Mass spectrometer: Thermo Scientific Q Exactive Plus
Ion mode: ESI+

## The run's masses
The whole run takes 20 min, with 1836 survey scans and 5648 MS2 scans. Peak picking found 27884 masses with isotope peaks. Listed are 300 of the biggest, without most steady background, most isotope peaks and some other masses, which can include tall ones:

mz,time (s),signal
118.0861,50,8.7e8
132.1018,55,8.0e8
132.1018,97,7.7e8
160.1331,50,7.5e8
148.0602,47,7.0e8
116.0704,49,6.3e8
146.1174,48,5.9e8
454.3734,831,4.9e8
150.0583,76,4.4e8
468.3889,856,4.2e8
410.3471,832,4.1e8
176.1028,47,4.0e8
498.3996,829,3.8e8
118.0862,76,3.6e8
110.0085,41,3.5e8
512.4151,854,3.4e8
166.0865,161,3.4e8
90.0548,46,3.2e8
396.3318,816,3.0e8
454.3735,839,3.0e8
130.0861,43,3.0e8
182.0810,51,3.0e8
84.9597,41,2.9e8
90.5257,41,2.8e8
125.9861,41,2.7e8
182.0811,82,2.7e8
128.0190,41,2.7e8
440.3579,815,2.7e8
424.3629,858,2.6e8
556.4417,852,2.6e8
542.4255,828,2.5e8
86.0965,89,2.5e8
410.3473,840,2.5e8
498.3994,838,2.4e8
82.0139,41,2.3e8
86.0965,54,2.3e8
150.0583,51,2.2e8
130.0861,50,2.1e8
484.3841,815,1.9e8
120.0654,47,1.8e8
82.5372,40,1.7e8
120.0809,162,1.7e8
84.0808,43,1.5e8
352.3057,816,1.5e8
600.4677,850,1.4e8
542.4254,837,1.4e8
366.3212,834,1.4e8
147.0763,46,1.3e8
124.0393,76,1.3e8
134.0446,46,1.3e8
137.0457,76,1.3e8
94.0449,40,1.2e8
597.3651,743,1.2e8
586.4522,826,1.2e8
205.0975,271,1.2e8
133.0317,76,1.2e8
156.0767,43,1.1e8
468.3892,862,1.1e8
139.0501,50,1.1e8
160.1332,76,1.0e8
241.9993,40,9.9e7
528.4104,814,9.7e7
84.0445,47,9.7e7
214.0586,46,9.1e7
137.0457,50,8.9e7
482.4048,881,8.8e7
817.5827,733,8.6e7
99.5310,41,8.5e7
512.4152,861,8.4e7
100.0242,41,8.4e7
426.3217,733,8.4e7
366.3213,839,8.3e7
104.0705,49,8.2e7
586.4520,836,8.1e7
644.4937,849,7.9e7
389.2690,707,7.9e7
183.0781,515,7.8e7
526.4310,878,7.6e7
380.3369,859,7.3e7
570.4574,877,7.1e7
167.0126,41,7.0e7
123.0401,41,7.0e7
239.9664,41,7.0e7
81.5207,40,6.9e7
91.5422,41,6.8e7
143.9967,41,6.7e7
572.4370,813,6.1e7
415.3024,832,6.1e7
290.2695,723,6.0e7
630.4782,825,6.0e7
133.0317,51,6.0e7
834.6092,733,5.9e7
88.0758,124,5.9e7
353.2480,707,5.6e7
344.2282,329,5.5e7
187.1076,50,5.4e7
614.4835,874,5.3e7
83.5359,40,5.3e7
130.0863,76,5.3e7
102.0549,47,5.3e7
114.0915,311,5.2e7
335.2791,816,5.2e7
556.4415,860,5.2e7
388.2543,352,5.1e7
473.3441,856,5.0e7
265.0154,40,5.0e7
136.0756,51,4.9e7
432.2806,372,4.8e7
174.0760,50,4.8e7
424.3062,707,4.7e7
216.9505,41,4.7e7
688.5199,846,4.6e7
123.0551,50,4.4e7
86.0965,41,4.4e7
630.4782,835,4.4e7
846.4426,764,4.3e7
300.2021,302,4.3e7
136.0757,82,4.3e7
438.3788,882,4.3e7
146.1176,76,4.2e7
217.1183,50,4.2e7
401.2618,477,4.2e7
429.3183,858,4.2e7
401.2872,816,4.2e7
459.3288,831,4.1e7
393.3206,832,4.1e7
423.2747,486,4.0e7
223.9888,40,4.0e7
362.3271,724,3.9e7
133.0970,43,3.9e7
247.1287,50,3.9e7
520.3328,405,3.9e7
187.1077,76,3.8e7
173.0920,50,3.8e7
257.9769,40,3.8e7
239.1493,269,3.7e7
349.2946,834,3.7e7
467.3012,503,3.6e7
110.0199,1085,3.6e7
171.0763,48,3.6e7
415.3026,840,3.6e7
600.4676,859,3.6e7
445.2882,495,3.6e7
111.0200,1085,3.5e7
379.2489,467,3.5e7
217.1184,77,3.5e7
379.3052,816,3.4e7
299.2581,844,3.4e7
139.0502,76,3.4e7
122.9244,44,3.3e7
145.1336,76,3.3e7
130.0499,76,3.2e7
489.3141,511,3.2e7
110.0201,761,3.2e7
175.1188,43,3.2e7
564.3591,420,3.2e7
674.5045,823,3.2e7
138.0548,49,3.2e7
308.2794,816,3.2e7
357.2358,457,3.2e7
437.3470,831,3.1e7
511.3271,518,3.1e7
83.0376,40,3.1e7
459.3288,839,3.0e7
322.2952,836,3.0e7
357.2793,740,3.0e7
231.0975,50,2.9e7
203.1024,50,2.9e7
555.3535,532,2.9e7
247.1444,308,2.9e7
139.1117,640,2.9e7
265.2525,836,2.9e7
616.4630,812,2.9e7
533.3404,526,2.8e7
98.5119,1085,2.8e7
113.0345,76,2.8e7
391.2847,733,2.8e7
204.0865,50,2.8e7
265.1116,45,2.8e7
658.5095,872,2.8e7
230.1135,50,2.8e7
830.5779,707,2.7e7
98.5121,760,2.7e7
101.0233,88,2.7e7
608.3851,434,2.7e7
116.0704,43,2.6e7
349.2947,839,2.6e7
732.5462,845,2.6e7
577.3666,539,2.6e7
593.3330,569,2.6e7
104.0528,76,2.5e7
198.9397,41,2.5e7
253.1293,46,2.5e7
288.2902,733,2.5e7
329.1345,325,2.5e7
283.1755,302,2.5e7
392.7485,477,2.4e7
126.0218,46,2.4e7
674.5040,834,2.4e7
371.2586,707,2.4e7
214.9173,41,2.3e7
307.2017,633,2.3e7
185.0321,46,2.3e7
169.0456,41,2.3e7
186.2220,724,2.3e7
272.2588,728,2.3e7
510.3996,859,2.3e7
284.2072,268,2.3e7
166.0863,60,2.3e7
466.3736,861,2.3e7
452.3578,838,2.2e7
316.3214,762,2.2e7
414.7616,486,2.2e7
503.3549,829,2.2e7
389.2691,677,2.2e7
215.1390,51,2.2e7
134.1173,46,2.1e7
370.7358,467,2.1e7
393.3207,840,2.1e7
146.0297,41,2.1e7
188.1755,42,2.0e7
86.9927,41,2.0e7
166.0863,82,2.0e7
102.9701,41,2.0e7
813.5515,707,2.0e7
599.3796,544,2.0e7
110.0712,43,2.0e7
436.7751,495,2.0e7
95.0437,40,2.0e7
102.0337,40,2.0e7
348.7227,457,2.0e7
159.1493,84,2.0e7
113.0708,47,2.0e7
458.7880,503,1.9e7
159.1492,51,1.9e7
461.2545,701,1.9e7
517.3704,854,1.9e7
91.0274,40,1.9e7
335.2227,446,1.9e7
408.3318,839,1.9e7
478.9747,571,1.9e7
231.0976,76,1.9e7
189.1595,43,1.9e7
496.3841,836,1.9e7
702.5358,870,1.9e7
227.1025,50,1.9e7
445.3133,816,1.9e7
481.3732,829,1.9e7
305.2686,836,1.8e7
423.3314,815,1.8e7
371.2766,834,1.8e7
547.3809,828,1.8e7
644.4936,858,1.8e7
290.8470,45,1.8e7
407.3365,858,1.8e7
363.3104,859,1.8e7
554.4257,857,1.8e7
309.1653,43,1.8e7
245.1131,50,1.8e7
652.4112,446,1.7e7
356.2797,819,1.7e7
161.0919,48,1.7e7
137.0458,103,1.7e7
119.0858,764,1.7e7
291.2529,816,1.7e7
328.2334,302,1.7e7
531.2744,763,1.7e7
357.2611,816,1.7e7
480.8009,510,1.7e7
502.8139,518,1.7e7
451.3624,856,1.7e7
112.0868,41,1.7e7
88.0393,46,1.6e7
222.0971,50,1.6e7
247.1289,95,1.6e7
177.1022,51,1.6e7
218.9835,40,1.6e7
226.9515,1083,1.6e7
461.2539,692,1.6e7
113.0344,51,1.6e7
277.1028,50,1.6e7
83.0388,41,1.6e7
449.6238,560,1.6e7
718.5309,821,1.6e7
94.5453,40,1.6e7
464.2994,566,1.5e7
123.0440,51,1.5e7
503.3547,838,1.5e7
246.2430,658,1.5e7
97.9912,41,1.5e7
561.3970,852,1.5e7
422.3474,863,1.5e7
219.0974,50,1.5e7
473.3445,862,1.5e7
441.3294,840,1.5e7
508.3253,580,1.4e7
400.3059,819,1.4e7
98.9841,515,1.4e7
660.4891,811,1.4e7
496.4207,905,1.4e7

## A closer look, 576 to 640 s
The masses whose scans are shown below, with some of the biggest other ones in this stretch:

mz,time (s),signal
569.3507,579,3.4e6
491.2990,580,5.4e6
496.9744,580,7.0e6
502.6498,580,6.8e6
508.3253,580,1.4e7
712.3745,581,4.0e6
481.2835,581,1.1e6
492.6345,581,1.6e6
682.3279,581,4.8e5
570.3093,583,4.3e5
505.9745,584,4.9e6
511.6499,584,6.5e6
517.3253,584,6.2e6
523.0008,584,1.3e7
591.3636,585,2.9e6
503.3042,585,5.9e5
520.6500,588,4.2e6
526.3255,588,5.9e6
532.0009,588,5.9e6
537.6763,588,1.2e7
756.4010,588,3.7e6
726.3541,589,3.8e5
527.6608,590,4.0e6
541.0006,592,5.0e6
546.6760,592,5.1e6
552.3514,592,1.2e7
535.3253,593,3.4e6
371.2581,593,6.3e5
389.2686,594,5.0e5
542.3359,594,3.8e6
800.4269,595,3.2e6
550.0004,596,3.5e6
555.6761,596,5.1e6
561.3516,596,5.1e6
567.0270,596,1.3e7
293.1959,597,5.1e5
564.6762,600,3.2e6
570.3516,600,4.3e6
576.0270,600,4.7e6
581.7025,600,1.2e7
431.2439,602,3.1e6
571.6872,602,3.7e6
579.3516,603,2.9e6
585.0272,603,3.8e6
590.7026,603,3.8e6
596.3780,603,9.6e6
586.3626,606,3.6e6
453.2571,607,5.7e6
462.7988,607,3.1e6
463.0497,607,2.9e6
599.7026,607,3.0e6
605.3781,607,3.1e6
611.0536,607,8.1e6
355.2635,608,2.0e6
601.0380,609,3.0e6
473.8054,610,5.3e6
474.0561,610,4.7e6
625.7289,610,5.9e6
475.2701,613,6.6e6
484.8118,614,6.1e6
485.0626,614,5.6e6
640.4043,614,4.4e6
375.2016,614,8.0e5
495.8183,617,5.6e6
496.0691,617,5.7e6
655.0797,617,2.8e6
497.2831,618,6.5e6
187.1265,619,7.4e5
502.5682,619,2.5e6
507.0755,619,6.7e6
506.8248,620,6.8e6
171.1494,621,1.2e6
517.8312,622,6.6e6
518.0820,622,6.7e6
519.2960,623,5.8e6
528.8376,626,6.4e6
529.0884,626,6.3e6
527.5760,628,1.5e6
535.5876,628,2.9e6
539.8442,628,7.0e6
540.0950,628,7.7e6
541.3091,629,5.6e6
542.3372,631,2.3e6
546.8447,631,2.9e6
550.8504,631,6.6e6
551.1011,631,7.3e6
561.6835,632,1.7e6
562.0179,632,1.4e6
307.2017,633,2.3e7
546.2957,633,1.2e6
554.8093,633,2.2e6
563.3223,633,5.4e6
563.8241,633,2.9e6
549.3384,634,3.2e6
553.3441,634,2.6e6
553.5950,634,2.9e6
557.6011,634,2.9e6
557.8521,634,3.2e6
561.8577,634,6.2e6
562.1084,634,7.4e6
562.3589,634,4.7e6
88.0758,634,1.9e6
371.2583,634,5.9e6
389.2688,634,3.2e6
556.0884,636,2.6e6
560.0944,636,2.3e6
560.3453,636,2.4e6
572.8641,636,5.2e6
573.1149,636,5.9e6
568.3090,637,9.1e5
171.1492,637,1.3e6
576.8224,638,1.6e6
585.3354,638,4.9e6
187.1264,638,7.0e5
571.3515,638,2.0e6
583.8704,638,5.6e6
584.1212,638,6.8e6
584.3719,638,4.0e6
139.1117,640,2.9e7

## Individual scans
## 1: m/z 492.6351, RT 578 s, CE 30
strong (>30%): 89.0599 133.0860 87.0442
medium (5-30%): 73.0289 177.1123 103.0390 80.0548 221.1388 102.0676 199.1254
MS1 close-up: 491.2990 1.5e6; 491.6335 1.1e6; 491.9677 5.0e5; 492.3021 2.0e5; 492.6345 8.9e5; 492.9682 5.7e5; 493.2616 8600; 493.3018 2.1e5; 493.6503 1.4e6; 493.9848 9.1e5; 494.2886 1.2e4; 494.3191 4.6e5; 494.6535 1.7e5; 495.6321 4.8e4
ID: Fragments with one fitting formula: 133.0860 C6H13O3+, 103.0390 C4H7O3+, 89.0599 C4H9O2+, 87.0442 C4H7O2+, 73.0289 C3H5O2+. No confident formula. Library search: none. The spectrum may be mixed.

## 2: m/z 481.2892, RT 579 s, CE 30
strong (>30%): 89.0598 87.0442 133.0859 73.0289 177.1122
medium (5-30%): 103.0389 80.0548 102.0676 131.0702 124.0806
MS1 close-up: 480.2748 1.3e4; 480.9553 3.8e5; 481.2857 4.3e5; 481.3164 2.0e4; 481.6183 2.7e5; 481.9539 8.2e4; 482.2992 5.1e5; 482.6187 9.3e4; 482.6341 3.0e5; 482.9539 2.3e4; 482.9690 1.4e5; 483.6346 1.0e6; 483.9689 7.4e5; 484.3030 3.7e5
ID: Fragments with one fitting formula: 133.0859 C6H13O3+, 131.0702 C6H11O3+, 103.0389 C4H7O3+, 89.0598 C4H9O2+, 87.0442 C4H7O2+, 73.0289 C3H5O2+. No confident formula. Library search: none. The spectrum may be mixed.

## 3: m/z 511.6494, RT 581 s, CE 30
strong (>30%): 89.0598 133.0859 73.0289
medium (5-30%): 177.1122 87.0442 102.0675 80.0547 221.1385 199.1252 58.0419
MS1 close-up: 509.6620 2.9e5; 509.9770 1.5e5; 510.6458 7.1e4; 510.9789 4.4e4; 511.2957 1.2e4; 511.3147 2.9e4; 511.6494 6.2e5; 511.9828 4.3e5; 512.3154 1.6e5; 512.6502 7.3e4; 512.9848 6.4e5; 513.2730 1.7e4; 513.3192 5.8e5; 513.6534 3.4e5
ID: Likely multiply charged ion. Another ion of the same compound would help confirm this. Confidence 0.90. The spectrum may be mixed.

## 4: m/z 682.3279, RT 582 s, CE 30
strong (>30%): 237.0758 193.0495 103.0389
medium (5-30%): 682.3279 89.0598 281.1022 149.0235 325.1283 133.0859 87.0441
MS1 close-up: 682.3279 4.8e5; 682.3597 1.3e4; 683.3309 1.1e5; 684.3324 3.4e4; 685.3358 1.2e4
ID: Likely formula C30H48O16 ([M+NH4]+, ion C30H52NO16+). Confidence 0.97.
Peak assignments: 87.0441 = C4H7O2+; 89.0598 = C4H9O2+; 103.0389 = C4H7O3+; 133.0859 = C6H13O3+; 149.0235 = C8H5O3+; 193.0495 = C10H9O4+; 237.0758 = C12H13O5+; 281.1022 = C14H17O6+; 325.1283 = C16H21O7+; 682.3279 = C30H52NO16+ (precursor)

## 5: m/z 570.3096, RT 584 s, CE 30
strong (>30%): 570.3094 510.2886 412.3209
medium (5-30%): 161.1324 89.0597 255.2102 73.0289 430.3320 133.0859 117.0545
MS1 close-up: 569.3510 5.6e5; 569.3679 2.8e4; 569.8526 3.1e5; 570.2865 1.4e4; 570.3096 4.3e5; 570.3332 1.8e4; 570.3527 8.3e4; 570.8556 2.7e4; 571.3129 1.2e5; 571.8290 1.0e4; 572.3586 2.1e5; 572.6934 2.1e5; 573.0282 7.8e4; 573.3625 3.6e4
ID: Likely formula C29H47NO8S ([M+H]+, ion C29H48NO8S+). Confidence 0.91.
Peak assignments: 73.0289 = C3H5O2+; 117.0545 = C5H9O3+; 161.1324 = C12H17+; 255.2102 = C19H27+; 412.3209 = C27H42NO2+; 430.3320 = C27H44NO3+; 510.2886 = C27H44NO6S+; 570.3094 = C29H48NO8S+ (precursor)

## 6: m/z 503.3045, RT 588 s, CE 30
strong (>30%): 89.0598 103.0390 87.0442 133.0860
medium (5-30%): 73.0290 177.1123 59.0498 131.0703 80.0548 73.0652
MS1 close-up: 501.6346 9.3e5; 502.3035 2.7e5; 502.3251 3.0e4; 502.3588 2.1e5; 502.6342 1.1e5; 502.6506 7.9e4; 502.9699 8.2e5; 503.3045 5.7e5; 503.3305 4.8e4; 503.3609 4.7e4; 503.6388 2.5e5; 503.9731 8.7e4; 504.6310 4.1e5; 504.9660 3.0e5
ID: [M+H]+ of C22H46O12: undecaethylene glycol, OCCOCCOCCOCCOCCOCCOCCOCCOCCOCCOCCO, or an isomer much like it. Confidence 0.90.
Candidates for C22H46O12 [M+H]+, with the chance of each: 0.46 undecaethylene glycol, OCCOCCOCCOCCOCCOCCOCCOCCOCCOCCOCCO; 0.54 something else
Peak assignments: 59.0498 = C3H7O+; 73.0290 = C3H5O2+; 73.0652 = C4H9O+; 87.0442 = C4H7O2+; 89.0598 = C4H9O2+; 103.0390 = C4H7O3+; 131.0703 = C6H11O3+; 133.0860 = C6H13O3+; 177.1123 = C8H17O4+

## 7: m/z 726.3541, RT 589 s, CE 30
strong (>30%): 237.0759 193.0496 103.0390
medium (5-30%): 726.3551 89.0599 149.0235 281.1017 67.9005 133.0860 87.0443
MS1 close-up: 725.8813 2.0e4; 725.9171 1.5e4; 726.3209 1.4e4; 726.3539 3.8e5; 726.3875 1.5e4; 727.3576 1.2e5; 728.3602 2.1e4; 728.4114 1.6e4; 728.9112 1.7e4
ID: Likely formula C32H52O17 ([M+NH4]+, ion C32H56NO17+). Confidence 0.92.
Peak assignments: 87.0443 = C4H7O2+; 89.0599 = C4H9O2+; 103.0390 = C4H7O3+; 133.0860 = C6H13O3+; 149.0235 = C8H5O3+; 193.0496 = C10H9O4+; 237.0759 = C12H13O5+; 281.1017 = C14H17O6+; 726.3551 = C32H56NO17+ (precursor)

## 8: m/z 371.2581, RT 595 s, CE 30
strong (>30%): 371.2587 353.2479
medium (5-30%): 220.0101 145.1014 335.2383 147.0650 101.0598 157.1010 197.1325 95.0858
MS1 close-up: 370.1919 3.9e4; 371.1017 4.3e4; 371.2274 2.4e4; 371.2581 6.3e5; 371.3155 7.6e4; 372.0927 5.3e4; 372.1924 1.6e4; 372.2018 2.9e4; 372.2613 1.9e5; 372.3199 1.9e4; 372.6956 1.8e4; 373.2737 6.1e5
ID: Composition C24H35O3+; not identified further. Confidence 0.99.
Peak assignments: 95.0858 = C7H11+; 101.0598 = C5H9O2+; 145.1014 = C11H13+; 157.1010 = C12H13+; 197.1325 = C15H17+; 335.2383 = C24H31O+; 353.2479 = C24H33O2+; 371.2587 = C24H35O3+ (precursor)

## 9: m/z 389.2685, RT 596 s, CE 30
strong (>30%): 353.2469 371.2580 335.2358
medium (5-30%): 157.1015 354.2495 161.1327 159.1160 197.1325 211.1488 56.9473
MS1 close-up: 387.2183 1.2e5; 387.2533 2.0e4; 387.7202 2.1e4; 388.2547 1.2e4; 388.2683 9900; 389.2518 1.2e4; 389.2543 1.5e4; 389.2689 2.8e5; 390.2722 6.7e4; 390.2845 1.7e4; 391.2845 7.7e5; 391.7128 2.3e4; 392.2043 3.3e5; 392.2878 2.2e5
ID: Composition C24H37O4+; not identified further. Confidence 1.00.
Candidates, with the chance of each: 0.06 9(11),(5beta)-Cholenic acid-3alpha-ol-12-one, CC(CCC(=O)O)C1CCC2C3CCC4CC(O)CCC4(C)C3=CC(=O)C12C as [M+H]+; 0.05 3beta,7alpha,12alpha-Trihydroxychol-5-en-24-oic Acid, CC(CCC(=O)O)C1CCC2C3C(O)C=C4CC(O)CCC4(C)C3CC(O)C12C as [M+H-H2O]+; 0.89 something else
Peak assignments: 157.1015 = C12H13+; 159.1160 = C12H15+; 161.1327 = C12H17+; 197.1325 = C15H17+; 211.1488 = C16H19+; 335.2358 = C24H31O+; 353.2469 = C24H33O2+; 371.2580 = C24H35O3+

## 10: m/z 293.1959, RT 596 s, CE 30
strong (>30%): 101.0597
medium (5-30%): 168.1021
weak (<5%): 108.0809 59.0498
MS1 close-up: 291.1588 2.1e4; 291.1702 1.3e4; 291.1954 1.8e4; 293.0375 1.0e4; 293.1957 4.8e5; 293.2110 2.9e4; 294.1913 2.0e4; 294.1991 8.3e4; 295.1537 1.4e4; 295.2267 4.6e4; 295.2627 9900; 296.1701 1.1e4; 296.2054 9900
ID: Likely formula C14H28O6 ([M+H]+, ion C14H29O6+). Confidence 0.97.
Peak assignments: 59.0498 = C3H7O+; 101.0597 = C5H9O2+

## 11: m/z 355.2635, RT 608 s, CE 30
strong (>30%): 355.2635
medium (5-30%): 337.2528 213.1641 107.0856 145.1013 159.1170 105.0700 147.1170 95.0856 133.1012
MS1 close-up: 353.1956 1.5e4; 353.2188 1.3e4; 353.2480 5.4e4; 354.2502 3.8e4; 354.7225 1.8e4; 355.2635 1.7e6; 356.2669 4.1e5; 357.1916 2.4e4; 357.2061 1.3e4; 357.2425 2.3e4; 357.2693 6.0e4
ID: Composition C24H35O2+; not identified further. Confidence 1.00.
Peak assignments: 95.0856 = C7H11+; 105.0700 = C8H9+; 107.0856 = C8H11+; 133.1012 = C10H13+; 145.1013 = C11H13+; 147.1170 = C11H15+; 159.1170 = C12H15+; 213.1641 = C16H21+; 337.2528 = C24H33O+; 355.2635 = C24H35O2+ (precursor)

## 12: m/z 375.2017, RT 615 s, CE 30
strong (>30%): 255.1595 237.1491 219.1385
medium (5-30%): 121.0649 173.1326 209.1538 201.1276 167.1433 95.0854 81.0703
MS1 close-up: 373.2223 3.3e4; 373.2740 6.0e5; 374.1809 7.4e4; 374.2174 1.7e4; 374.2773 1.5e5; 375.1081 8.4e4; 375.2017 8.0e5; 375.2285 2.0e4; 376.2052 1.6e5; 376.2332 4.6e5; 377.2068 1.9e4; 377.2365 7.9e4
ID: Tentative composition C18H31O8+. Confidence 0.81.
Peak assignments: 81.0703 = C6H9+; 95.0854 = C7H11+; 121.0649 = C8H9O+; 167.1433 = C11H19O+; 173.1326 = C13H17+; 201.1276 = C14H17O+; 209.1538 = C13H21O2+; 237.1491 = C14H21O3+; 255.1595 = C14H23O4+

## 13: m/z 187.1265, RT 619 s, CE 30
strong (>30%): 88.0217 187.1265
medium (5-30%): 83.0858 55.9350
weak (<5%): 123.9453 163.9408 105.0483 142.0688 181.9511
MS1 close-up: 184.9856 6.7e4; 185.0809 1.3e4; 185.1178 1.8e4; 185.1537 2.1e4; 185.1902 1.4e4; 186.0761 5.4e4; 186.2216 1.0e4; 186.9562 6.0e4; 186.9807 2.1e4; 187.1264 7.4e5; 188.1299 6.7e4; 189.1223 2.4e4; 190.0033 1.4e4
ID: Tentatively 3-cyclohexyl-1,1-dimethylthiourea, CN(C)C(=S)NC1CCCCC1 or a related isomer (C9H18N2S, [M+H]+). Confidence 0.52.
Candidates for C9H18N2S [M+H]+, with the chance of each: 0.47 3-cyclohexyl-1,1-dimethylthiourea, CN(C)C(=S)NC1CCCCC1; 0.53 something else
Peak assignments: 83.0858 = C6H11+; 88.0217 = C3H6NS+; 105.0483 = C3H9N2S+; 187.1265 = C9H19N2S+ (precursor)

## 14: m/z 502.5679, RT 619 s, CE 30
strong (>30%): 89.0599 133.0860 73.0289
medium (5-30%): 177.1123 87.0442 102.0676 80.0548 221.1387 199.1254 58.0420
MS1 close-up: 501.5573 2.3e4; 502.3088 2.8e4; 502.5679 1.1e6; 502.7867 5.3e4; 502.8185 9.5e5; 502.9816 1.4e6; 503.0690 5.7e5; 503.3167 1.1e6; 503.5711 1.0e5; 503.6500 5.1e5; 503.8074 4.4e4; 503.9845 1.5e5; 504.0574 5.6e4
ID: Fragments with one fitting formula: 133.0860 C6H13O3+, 89.0599 C4H9O2+, 87.0442 C4H7O2+, 73.0289 C3H5O2+. No confident formula. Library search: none. The spectrum may be mixed.

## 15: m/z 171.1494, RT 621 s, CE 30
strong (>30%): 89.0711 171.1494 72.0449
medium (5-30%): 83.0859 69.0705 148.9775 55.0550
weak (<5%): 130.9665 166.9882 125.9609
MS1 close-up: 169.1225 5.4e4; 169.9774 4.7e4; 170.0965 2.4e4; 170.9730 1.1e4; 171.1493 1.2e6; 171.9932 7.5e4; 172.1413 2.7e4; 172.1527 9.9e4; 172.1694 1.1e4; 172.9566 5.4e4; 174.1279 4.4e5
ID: Likely formula C9H18N2O ([M+H]+, ion C9H19N2O+). Confidence 0.89.
Candidates for C9H18N2O [M+H]+, with the chance of each: 0.27 3-Cyclohexyl-1,1-dimethylurea, CN(C)C(=O)NC1CCCCC1; 0.73 something else
Peak assignments: 55.0550 = C4H7+; 69.0705 = C5H9+; 72.0449 = C3H6NO+; 83.0859 = C6H11+; 89.0711 = C3H9N2O+; 171.1494 = C9H19N2O+ (precursor)

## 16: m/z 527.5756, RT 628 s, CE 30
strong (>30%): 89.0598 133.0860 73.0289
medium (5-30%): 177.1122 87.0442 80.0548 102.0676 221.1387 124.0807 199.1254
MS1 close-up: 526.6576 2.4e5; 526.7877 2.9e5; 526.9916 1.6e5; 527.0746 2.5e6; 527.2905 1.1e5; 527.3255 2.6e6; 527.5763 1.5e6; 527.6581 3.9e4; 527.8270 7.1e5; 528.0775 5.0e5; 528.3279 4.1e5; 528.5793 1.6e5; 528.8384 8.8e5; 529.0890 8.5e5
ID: Fragments with one fitting formula: 133.0860 C6H13O3+, 89.0598 C4H9O2+, 87.0442 C4H7O2+, 73.0289 C3H5O2+. No confident formula. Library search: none. The spectrum may be mixed.

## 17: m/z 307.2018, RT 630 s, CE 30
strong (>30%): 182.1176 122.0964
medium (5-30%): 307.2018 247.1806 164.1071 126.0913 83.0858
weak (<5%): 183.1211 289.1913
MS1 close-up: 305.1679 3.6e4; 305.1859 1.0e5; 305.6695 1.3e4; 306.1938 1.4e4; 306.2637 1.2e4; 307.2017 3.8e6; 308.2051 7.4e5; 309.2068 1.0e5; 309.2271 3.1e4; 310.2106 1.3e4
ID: Tentative composition C17H27N2O3+. Confidence 0.51.
Peak assignments: 83.0858 = C6H11+; 122.0964 = C8H12N+; 126.0913 = C7H12NO+; 164.1071 = C10H14NO+; 182.1176 = C10H16NO2+; 247.1806 = C15H23N2O+; 307.2018 = C17H27N2O3+ (precursor)

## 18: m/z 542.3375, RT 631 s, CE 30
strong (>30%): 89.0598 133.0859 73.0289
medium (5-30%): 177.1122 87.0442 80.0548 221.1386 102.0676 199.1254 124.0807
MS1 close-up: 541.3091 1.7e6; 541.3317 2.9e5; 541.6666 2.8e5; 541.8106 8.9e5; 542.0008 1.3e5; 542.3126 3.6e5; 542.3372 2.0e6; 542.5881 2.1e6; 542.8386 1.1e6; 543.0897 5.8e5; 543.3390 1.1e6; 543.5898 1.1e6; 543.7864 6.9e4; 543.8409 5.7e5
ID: Fragments with one fitting formula: 133.0859 C6H13O3+, 89.0598 C4H9O2+, 87.0442 C4H7O2+, 73.0289 C3H5O2+. Tentative formulas, best first: C25H54NO7P2+ 0.26. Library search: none. The spectrum may be mixed.

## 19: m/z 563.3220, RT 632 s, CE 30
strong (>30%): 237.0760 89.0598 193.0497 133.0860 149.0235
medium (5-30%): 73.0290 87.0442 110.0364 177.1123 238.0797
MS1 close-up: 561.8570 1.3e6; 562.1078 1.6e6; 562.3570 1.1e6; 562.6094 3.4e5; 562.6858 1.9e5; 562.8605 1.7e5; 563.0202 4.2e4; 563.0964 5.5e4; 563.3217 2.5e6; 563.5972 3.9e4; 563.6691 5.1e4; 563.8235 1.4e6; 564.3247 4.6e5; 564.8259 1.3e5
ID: Likely multiply charged ion. Another ion of the same compound would help confirm this. Confidence 0.90.

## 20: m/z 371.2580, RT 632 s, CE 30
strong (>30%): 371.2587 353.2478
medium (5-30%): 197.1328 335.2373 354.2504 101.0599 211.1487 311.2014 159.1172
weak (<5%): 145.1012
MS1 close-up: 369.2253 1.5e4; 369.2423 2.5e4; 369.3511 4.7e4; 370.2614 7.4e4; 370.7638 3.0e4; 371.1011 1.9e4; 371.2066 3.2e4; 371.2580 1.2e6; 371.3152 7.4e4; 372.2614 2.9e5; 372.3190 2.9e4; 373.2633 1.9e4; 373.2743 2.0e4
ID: Level 3: related to the [M+H-2H2O]+ ion of Cygnocholic acid, CC(CCC(=O)O)C1CC(O)C2C3C(O)CC4CC(O)CCC4(C)C3CCC12C, with -H2 (-2.0157 Da). Ion formula C24H35O3+. The link is tentative.
Peak assignments: 145.1012 = C11H13+; 159.1172 = C12H15+; 197.1328 = C15H17+; 211.1487 = C16H19+; 311.2014 = C21H27O2+; 335.2373 = C24H31O+; 353.2478 = C24H33O2+; 371.2587 = C24H35O3+ (precursor)

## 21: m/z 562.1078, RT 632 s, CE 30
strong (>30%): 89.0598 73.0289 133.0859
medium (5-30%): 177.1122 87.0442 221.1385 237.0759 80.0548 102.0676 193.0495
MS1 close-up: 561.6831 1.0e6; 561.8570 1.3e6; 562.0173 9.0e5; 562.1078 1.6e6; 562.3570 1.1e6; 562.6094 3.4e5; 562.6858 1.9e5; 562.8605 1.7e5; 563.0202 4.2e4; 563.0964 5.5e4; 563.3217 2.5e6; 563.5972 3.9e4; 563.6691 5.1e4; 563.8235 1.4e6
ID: Fragments with one fitting formula: 133.0859 C6H13O3+, 89.0598 C4H9O2+, 87.0442 C4H7O2+, 73.0289 C3H5O2+. No confident formula. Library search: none. The spectrum may be mixed.

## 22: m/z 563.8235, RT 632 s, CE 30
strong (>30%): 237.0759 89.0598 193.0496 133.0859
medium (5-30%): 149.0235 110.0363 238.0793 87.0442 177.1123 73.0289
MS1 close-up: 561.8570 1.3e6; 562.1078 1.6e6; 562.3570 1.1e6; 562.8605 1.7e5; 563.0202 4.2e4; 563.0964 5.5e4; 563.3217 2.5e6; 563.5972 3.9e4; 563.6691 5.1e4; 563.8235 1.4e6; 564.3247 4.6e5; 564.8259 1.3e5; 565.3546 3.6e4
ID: Fragments with one fitting formula: 133.0859 C6H13O3+, 89.0598 C4H9O2+, 87.0442 C4H7O2+, 73.0289 C3H5O2+. No confident formula. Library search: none. The spectrum may be mixed.

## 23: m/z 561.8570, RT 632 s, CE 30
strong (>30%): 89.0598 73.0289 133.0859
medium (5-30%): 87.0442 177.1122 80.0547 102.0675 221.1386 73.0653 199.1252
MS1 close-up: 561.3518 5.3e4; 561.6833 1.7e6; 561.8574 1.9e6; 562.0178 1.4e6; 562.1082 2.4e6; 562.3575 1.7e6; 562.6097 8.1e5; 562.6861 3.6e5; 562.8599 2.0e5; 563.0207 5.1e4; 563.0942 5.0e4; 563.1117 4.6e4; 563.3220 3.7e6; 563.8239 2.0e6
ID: Likely multiply charged ion. Another ion of the same compound would help confirm this. Confidence 0.90. The spectrum may be mixed.

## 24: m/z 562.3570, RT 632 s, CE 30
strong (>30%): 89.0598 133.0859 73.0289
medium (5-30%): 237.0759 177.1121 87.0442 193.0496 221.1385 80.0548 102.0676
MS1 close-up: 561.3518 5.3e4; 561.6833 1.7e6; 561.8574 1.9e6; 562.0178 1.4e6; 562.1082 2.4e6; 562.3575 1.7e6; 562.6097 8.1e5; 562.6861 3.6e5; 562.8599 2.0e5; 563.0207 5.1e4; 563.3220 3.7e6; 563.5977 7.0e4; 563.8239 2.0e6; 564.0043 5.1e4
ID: Tentative composition C28H52NO10+. This spectrum alone may not be enough to confirm it. Confidence 0.53. The spectrum may be mixed.
Peak assignments: 73.0289 = C3H5O2+; 87.0442 = C4H7O2+; 89.0598 = C4H9O2+; 133.0859 = C6H13O3+; 177.1121 = C8H17O4+; 193.0496 = C10H9O4+; 221.1385 = C10H21O5+; 237.0759 = C12H13O5+

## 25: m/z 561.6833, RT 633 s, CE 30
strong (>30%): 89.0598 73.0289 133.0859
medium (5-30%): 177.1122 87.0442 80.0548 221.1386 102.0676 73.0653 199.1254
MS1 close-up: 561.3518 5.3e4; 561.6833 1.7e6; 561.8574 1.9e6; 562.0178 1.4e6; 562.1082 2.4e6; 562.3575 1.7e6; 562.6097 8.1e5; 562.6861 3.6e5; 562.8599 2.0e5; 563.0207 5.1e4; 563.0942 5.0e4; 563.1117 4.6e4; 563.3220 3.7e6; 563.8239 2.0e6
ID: Fragments with one fitting formula: 133.0859 C6H13O3+, 89.0598 C4H9O2+, 87.0442 C4H7O2+, 73.0653 C4H9O+, 73.0289 C3H5O2+. No confident formula. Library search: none. The spectrum may be mixed.

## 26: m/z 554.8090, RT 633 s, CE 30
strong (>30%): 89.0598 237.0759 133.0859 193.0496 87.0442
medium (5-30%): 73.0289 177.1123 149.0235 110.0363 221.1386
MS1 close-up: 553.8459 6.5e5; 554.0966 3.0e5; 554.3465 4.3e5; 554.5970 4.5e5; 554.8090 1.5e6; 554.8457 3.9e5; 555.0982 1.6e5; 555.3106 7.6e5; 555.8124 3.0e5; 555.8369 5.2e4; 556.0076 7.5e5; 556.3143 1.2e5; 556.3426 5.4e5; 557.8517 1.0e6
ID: Fragments with one fitting formula: 133.0859 C6H13O3+, 89.0598 C4H9O2+, 87.0442 C4H7O2+, 73.0289 C3H5O2+. No confident formula. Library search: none. The spectrum may be mixed.

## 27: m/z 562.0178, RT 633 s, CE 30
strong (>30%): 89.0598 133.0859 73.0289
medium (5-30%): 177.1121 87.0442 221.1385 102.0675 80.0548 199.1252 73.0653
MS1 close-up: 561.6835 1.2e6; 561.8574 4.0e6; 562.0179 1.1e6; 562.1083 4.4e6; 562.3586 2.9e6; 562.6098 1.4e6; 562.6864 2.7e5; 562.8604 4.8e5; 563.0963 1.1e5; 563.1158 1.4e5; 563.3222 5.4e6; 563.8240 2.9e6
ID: Fragments with one fitting formula: 133.0859 C6H13O3+, 89.0598 C4H9O2+, 87.0442 C4H7O2+, 73.0653 C4H9O+, 73.0289 C3H5O2+. No confident formula. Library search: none. The spectrum may be mixed.

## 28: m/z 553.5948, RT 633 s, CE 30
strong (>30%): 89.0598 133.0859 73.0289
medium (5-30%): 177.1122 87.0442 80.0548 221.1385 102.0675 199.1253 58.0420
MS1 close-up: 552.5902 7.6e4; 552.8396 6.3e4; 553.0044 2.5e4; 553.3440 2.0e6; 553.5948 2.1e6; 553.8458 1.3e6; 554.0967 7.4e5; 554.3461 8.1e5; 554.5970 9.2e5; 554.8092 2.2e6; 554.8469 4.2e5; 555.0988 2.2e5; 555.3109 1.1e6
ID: Fragments with one fitting formula: 133.0859 C6H13O3+, 89.0598 C4H9O2+, 87.0442 C4H7O2+, 73.0289 C3H5O2+. No confident formula. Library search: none. The spectrum may be mixed.

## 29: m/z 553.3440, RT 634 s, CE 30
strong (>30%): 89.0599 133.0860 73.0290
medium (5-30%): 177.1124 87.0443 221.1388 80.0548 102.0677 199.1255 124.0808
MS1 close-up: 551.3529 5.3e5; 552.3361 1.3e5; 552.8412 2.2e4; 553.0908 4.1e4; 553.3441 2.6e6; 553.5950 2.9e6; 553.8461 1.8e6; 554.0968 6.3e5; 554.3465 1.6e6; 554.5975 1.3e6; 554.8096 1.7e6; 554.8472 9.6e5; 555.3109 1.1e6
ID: Fragments with one fitting formula: 133.0860 C6H13O3+, 89.0599 C4H9O2+, 87.0443 C4H7O2+, 73.0290 C3H5O2+. No confident formula. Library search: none. The spectrum may be mixed.

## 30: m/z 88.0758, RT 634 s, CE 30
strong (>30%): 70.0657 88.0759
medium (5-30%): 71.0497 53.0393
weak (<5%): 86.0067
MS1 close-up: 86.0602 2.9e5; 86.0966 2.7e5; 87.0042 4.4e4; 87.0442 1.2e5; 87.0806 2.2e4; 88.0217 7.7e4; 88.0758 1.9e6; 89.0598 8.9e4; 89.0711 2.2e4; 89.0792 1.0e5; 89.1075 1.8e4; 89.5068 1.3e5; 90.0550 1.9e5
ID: Likely formula C4H9NO ([M+H]+, ion C4H10NO+). Confidence 0.95.
Candidates for C4H9NO [M+H]+, with the chance of each: 0.13 3-iminobutan-2-ol, CC(=N)C(C)O; 0.08 4-iminobutan-2-ol, CC(O)CC=N; 0.05 4-iminobutan-1-ol, N=CCCCO; 0.74 something else
Peak assignments: 53.0393 = C4H5+; 70.0657 = C4H8N+; 71.0497 = C4H7O+; 88.0759 = C4H10NO+ (precursor)

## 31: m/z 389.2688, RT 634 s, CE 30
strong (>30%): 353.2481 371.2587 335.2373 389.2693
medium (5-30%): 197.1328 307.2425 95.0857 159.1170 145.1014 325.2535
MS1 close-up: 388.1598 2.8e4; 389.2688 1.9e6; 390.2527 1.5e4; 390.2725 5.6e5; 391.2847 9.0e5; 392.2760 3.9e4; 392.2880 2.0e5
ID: Composition C24H37O4+; not identified further. Confidence 1.00. Likely class: Steroids and steroid derivatives.
Peak assignments: 95.0857 = C7H11+; 145.1014 = C11H13+; 159.1170 = C12H15+; 197.1328 = C15H17+; 307.2425 = C23H31+; 325.2535 = C23H33O+; 335.2373 = C24H31O+; 353.2481 = C24H33O2+; 371.2587 = C24H35O3+; 389.2693 = C24H37O4+ (precursor)

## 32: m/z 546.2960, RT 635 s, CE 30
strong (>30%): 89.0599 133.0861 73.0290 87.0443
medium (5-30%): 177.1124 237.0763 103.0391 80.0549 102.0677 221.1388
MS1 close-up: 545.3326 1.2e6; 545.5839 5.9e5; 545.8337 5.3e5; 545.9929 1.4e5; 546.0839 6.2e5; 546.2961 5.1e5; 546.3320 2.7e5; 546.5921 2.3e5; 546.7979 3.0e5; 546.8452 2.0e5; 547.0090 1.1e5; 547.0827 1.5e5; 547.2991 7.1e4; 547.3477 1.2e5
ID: Fragments with one fitting formula: 133.0861 C6H13O3+, 103.0391 C4H7O3+, 89.0599 C4H9O2+, 87.0443 C4H7O2+, 73.0290 C3H5O2+. Tentative formulas, best first: C23H50NO9P2+ 0.11. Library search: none. The spectrum may be mixed.

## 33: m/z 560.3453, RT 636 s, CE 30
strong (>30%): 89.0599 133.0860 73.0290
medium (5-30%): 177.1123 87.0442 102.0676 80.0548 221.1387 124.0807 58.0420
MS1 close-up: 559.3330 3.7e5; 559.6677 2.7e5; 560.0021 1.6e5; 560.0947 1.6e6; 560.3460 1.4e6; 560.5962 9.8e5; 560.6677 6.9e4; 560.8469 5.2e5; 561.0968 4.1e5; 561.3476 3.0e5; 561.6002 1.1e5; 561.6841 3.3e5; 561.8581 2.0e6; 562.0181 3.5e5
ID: Fragments with one fitting formula: 133.0860 C6H13O3+, 89.0599 C4H9O2+, 87.0442 C4H7O2+, 73.0290 C3H5O2+. Tentative formulas, best first: C27H51N3O7P+ 0.09. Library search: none. The spectrum may be mixed.

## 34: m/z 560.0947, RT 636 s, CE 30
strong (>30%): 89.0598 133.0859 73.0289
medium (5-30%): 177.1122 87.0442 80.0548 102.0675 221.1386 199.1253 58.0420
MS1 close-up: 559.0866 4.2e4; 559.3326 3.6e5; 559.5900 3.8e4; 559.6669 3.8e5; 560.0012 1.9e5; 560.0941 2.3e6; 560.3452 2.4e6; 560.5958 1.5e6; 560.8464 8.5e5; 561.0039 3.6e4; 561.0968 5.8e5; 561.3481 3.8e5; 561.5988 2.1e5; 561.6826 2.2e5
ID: Fragments with one fitting formula: 133.0859 C6H13O3+, 89.0598 C4H9O2+, 87.0442 C4H7O2+, 73.0289 C3H5O2+. No confident formula. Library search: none. The spectrum may be mixed.

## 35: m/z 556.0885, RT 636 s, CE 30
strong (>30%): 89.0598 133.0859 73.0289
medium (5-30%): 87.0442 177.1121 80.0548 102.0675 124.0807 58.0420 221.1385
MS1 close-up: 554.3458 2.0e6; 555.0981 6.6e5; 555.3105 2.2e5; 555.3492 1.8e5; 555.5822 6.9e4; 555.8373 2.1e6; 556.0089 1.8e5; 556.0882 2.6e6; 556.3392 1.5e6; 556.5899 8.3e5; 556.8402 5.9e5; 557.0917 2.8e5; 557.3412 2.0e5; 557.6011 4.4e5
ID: Fragments with one fitting formula: 133.0859 C6H13O3+, 89.0598 C4H9O2+, 87.0442 C4H7O2+, 73.0289 C3H5O2+. No confident formula. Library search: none. The spectrum may be mixed.

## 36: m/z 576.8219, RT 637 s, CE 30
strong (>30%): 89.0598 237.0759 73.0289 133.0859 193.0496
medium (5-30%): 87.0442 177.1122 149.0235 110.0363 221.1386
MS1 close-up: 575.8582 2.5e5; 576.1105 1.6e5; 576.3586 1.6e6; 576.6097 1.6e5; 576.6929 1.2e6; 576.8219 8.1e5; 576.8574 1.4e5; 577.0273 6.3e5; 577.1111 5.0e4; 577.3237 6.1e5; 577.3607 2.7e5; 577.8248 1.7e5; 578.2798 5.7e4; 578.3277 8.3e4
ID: Fragments with one fitting formula: 133.0859 C6H13O3+, 89.0598 C4H9O2+, 87.0442 C4H7O2+, 73.0289 C3H5O2+. No confident formula. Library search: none. The spectrum may be mixed.

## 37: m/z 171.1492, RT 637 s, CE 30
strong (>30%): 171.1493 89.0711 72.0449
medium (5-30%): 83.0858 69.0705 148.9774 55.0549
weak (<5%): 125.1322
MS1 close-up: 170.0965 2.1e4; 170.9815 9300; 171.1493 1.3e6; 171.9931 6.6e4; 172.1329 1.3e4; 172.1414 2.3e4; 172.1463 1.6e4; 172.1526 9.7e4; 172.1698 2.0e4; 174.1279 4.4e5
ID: Likely formula C9H18N2O ([M+H]+, ion C9H19N2O+). Confidence 0.89.
Candidates for C9H18N2O [M+H]+, with the chance of each: 0.28 3-Cyclohexyl-1,1-dimethylurea, CN(C)C(=O)NC1CCCCC1; 0.72 something else
Peak assignments: 55.0549 = C4H7+; 69.0705 = C5H9+; 72.0449 = C3H6NO+; 83.0858 = C6H11+; 89.0711 = C3H9N2O+; 171.1493 = C9H19N2O+ (precursor)

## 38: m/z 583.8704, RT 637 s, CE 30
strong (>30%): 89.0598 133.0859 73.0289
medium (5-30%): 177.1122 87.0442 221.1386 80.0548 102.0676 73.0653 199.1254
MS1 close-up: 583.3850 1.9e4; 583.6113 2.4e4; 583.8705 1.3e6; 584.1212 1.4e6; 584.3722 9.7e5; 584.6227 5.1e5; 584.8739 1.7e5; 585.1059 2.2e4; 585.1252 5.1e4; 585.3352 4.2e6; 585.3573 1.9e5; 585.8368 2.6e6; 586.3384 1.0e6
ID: Likely multiply charged ion. Another ion of the same compound would help confirm this. Confidence 0.90. The spectrum may be mixed.

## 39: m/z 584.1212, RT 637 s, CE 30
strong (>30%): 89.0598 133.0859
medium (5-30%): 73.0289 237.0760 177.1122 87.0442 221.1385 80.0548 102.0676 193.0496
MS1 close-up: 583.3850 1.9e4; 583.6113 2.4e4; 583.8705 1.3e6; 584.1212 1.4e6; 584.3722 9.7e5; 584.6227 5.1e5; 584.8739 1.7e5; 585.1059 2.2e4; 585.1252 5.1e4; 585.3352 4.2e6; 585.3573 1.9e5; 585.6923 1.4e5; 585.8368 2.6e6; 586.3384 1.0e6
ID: Fragments with one fitting formula: 133.0859 C6H13O3+, 89.0598 C4H9O2+, 87.0442 C4H7O2+, 73.0289 C3H5O2+. No confident formula. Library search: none. The spectrum may be mixed.

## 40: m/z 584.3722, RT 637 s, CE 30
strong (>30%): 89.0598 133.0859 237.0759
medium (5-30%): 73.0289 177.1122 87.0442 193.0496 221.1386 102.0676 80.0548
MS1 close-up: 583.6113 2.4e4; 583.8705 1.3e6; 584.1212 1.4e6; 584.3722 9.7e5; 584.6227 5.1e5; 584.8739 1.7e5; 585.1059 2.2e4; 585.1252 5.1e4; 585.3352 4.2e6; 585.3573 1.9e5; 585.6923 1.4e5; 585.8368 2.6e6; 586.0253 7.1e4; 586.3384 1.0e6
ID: Tentative formulas, best first: C31H55NO7P+ 0.55. If right, neutral C31H54NO7P, [M+H]+. If C31H55NO7P+: assigned ions: 193.0496 C10H9O4+, 87.0442 C4H7O2+, 73.0289 C3H5O2+. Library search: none. The spectrum may be mixed.

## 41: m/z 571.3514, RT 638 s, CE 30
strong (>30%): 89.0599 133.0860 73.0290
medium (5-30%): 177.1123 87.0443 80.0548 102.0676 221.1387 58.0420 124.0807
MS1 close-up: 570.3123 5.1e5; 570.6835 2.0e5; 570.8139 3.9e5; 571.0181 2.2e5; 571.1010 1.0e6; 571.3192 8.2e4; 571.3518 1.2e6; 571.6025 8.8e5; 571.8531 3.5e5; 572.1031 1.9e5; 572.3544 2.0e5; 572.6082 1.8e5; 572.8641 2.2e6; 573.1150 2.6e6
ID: Fragments with one fitting formula: 133.0860 C6H13O3+, 89.0599 C4H9O2+, 87.0443 C4H7O2+, 73.0290 C3H5O2+. No confident formula. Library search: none. The spectrum may be mixed.

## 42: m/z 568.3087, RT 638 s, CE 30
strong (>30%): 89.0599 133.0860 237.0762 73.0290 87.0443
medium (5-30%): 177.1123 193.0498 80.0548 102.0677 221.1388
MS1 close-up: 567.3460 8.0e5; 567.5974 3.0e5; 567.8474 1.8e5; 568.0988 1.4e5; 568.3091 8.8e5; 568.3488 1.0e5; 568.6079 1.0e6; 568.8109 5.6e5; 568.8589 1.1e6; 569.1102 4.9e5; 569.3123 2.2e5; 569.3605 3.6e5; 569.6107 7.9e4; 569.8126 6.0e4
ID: Tentative composition C25H42N7O8+. This spectrum alone may not be enough to confirm it. Confidence 0.62. The spectrum may be mixed.
Candidates for C25H41N7O8 [M+H]+, with the chance of each: 0.10 CC(NC(=O)C1CCCN1)C(=O)NCC(=O)N1CCCC1C(=O)NC(C(=O)NC(CCC(N)=O)C(=O)O)C(C)C (in silico); 0.90 something else
Peak assignments: 73.0290 = C3H5O2+; 87.0443 = C4H7O2+; 89.0599 = C4H9O2+; 133.0860 = C6H13O3+; 177.1123 = C8H17O4+; 193.0498 = C10H9O4+; 221.1388 = C10H21O5+; 237.0762 = C12H13O5+

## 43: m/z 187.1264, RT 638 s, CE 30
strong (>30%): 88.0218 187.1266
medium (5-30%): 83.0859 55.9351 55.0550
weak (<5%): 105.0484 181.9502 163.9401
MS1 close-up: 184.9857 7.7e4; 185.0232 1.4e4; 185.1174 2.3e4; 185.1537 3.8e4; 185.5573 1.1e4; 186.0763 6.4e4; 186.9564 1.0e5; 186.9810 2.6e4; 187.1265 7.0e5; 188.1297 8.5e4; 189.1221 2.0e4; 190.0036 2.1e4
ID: Tentatively 3-cyclohexyl-1,1-dimethylthiourea, CN(C)C(=S)NC1CCCCC1 or a related isomer (C9H18N2S, [M+H]+). Confidence 0.52.
Candidates for C9H18N2S [M+H]+, with the chance of each: 0.47 3-cyclohexyl-1,1-dimethylthiourea, CN(C)C(=S)NC1CCCCC1; 0.53 something else
Peak assignments: 55.0550 = C4H7+; 83.0859 = C6H11+; 88.0218 = C3H6NS+; 105.0484 = C3H9N2S+; 187.1266 = C9H19N2S+ (precursor)

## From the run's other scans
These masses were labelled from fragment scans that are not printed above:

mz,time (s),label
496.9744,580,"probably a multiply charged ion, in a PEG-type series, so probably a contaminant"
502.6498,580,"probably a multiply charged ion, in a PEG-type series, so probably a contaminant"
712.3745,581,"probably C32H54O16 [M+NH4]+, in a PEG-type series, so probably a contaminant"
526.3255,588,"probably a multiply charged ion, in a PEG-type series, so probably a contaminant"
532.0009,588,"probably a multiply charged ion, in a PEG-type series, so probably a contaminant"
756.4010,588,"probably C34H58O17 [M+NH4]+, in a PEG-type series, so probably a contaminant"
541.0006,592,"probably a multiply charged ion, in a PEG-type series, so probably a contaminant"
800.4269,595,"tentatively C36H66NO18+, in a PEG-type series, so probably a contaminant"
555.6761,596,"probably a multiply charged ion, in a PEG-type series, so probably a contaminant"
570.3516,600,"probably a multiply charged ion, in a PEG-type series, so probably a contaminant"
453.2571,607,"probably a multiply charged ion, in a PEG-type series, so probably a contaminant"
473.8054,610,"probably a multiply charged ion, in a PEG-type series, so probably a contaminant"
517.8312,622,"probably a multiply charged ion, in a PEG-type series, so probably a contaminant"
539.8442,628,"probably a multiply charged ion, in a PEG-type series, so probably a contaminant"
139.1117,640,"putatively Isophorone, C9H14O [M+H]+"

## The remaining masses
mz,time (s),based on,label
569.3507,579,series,"probably a PEG-type polymer or detergent, one of a series with steps of C2H4O"
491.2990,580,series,"probably a PEG-type polymer or detergent, one of a series with steps of C2H4O"
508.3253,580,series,"probably a PEG-type polymer or detergent, one of a series with steps of C2H4O"
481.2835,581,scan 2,unknown
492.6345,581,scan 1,unknown
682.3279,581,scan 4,probably C30H48O16 [M+NH4]+
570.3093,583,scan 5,probably C29H47NO8S [M+H]+
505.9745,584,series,"probably a PEG-type polymer or detergent, one of a series with steps of C2H4O"
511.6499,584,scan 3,"probably a multiply charged ion, in a PEG-type series, so probably a contaminant"
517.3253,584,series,"probably a PEG-type polymer or detergent, one of a series with steps of C2H4O"
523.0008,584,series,"probably a PEG-type polymer or detergent, one of a series with steps of C2H4O"
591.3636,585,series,"probably a PEG-type polymer or detergent, one of a series with steps of C2H4O"
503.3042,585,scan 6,"undecaethylene glycol or an isomer, C22H46O12 [M+H]+, usually a lab contaminant"
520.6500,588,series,"probably a PEG-type polymer or detergent, one of a series with steps of C2H4O"
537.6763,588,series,"probably a PEG-type polymer or detergent, one of a series with steps of C2H4O"
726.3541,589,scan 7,probably C32H52O17 [M+NH4]+
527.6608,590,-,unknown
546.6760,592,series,"probably a PEG-type polymer or detergent, one of a series with steps of C2H4O"
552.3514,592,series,"probably a PEG-type polymer or detergent, one of a series with steps of C2H4O"
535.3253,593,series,"probably a PEG-type polymer or detergent, one of a series with steps of C2H4O"
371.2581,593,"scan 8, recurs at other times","C24H35O3+ (perhaps background, or a peak's tail)"
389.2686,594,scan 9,C24H37O4+
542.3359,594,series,"probably a PEG-type polymer or detergent, one of a series with steps of C2H4O"
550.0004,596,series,"probably a PEG-type polymer or detergent, one of a series with steps of C2H4O"
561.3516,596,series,"probably a PEG-type polymer or detergent, one of a series with steps of C2H4O"
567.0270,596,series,"probably a PEG-type polymer or detergent, one of a series with steps of C2H4O"
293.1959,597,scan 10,probably C14H28O6 [M+H]+
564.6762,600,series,"probably a PEG-type polymer or detergent, one of a series with steps of C2H4O"
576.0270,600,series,"probably a PEG-type polymer or detergent, one of a series with steps of C2H4O"
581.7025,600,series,"probably a PEG-type polymer or detergent, one of a series with steps of C2H4O"
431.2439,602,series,"probably a PEG-type polymer or detergent, one of a series with steps of C2H4O"
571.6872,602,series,"probably a PEG-type polymer or detergent, one of a series with steps of C2H4O"
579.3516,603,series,"probably a PEG-type polymer or detergent, one of a series with steps of C2H4O"
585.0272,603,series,"probably a PEG-type polymer or detergent, one of a series with steps of C2H4O"
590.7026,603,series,"probably a PEG-type polymer or detergent, one of a series with steps of C2H4O"
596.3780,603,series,"probably a PEG-type polymer or detergent, one of a series with steps of C2H4O"
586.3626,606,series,"probably a PEG-type polymer or detergent, one of a series with steps of C2H4O"
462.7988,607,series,"probably a PEG-type polymer or detergent, one of a series with steps of C2H4O"
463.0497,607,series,"probably a PEG-type polymer or detergent, one of a series with steps of C2H4O"
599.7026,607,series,"probably a PEG-type polymer or detergent, one of a series with steps of C2H4O"
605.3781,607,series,"probably a PEG-type polymer or detergent, one of a series with steps of C2H4O"
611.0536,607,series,"probably a PEG-type polymer or detergent, one of a series with steps of C2H4O"
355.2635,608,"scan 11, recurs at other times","C24H35O2+ (perhaps background, or a peak's tail)"
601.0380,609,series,"probably a PEG-type polymer or detergent, one of a series with steps of C2H4O"
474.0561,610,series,"probably a PEG-type polymer or detergent, one of a series with steps of C2H4O"
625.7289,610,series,"probably a PEG-type polymer or detergent, one of a series with steps of C2H4O"
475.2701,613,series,"probably a PEG-type polymer or detergent, one of a series with steps of C2H4O"
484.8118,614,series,"probably a PEG-type polymer or detergent, one of a series with steps of C2H4O"
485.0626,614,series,"probably a PEG-type polymer or detergent, one of a series with steps of C2H4O"
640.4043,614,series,"probably a PEG-type polymer or detergent, one of a series with steps of C2H4O"
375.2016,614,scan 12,tentatively C18H31O8+
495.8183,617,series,"probably a PEG-type polymer or detergent, one of a series with steps of C2H4O"
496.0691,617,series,"probably a PEG-type polymer or detergent, one of a series with steps of C2H4O"
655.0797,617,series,"probably a PEG-type polymer or detergent, one of a series with steps of C2H4O"
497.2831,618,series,"probably a PEG-type polymer or detergent, one of a series with steps of C2H4O"
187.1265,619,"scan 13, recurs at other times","tentatively 3-cyclohexyl-1,1-dimethylthiourea or an isomer, C9H18N2S [M+H]+ (perhaps background, or a peak's tail)"
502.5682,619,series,"probably a PEG-type polymer or detergent, one of a series with steps of C2H4O"
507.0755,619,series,"probably a PEG-type polymer or detergent, one of a series with steps of C2H4O"
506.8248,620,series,"probably a PEG-type polymer or detergent, one of a series with steps of C2H4O"
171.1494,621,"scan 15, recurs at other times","probably C9H18N2O [M+H]+ (perhaps background, or a peak's tail)"
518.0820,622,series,"probably a PEG-type polymer or detergent, one of a series with steps of C2H4O"
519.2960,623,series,"probably a PEG-type polymer or detergent, one of a series with steps of C2H4O"
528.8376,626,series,"probably a PEG-type polymer or detergent, one of a series with steps of C2H4O"
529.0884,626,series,"probably a PEG-type polymer or detergent, one of a series with steps of C2H4O"
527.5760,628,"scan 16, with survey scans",probably an isotope peak of 527.0745
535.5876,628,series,"probably a PEG-type polymer or detergent, one of a series with steps of C2H4O"
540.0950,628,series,"probably a PEG-type polymer or detergent, one of a series with steps of C2H4O"
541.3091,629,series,"probably a PEG-type polymer or detergent, one of a series with steps of C2H4O"
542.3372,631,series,"probably a PEG-type polymer or detergent, one of a series with steps of C2H4O"
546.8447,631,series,"probably a PEG-type polymer or detergent, one of a series with steps of C2H4O"
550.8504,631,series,"probably a PEG-type polymer or detergent, one of a series with steps of C2H4O"
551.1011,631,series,"probably a PEG-type polymer or detergent, one of a series with steps of C2H4O"
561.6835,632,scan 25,unknown
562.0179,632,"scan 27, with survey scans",probably an isotope peak of 561.6835
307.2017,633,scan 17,tentatively C17H27N2O3+
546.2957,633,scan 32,unknown
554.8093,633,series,"probably a PEG-type polymer or detergent, one of a series with steps of C2H4O"
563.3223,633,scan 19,"probably a multiply charged ion, in a PEG-type series, so probably a contaminant"
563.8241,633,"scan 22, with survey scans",probably an isotope peak of 563.3223
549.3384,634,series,"probably a PEG-type polymer or detergent, one of a series with steps of C2H4O"
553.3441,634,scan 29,unknown
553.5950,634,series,"probably a PEG-type polymer or detergent, one of a series with steps of C2H4O"
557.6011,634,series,"probably a PEG-type polymer or detergent, one of a series with steps of C2H4O"
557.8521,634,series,"probably a PEG-type polymer or detergent, one of a series with steps of C2H4O"
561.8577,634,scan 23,"probably a multiply charged ion, in a PEG-type series, so probably a contaminant"
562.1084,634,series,"probably a PEG-type polymer or detergent, one of a series with steps of C2H4O"
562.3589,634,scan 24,tentatively C28H52NO10+ (the spectrum may be mixed)
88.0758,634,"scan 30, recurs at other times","probably C4H9NO [M+H]+ (perhaps background, or a peak's tail)"
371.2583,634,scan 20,C24H35O3+
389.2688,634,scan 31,C24H37O4+
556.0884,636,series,"probably a PEG-type polymer or detergent, one of a series with steps of C2H4O"
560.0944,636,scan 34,unknown
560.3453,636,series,"probably a PEG-type polymer or detergent, one of a series with steps of C2H4O"
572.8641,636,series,"probably a PEG-type polymer or detergent, one of a series with steps of C2H4O"
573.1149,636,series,"probably a PEG-type polymer or detergent, one of a series with steps of C2H4O"
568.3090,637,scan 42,tentatively C25H42N7O8+ (the spectrum may be mixed)
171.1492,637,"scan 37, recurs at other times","probably C9H18N2O [M+H]+ (perhaps background, or a peak's tail)"
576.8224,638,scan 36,unknown
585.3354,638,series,"probably a PEG-type polymer or detergent, one of a series with steps of C2H4O"
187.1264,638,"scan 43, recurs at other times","tentatively 3-cyclohexyl-1,1-dimethylthiourea or an isomer, C9H18N2S [M+H]+ (perhaps background, or a peak's tail)"
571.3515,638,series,"probably a PEG-type polymer or detergent, one of a series with steps of C2H4O"
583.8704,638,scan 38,"probably a multiply charged ion, in a PEG-type series, so probably a contaminant"
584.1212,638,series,"probably a PEG-type polymer or detergent, one of a series with steps of C2H4O"
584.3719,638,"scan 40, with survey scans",probably an isotope peak of 583.8704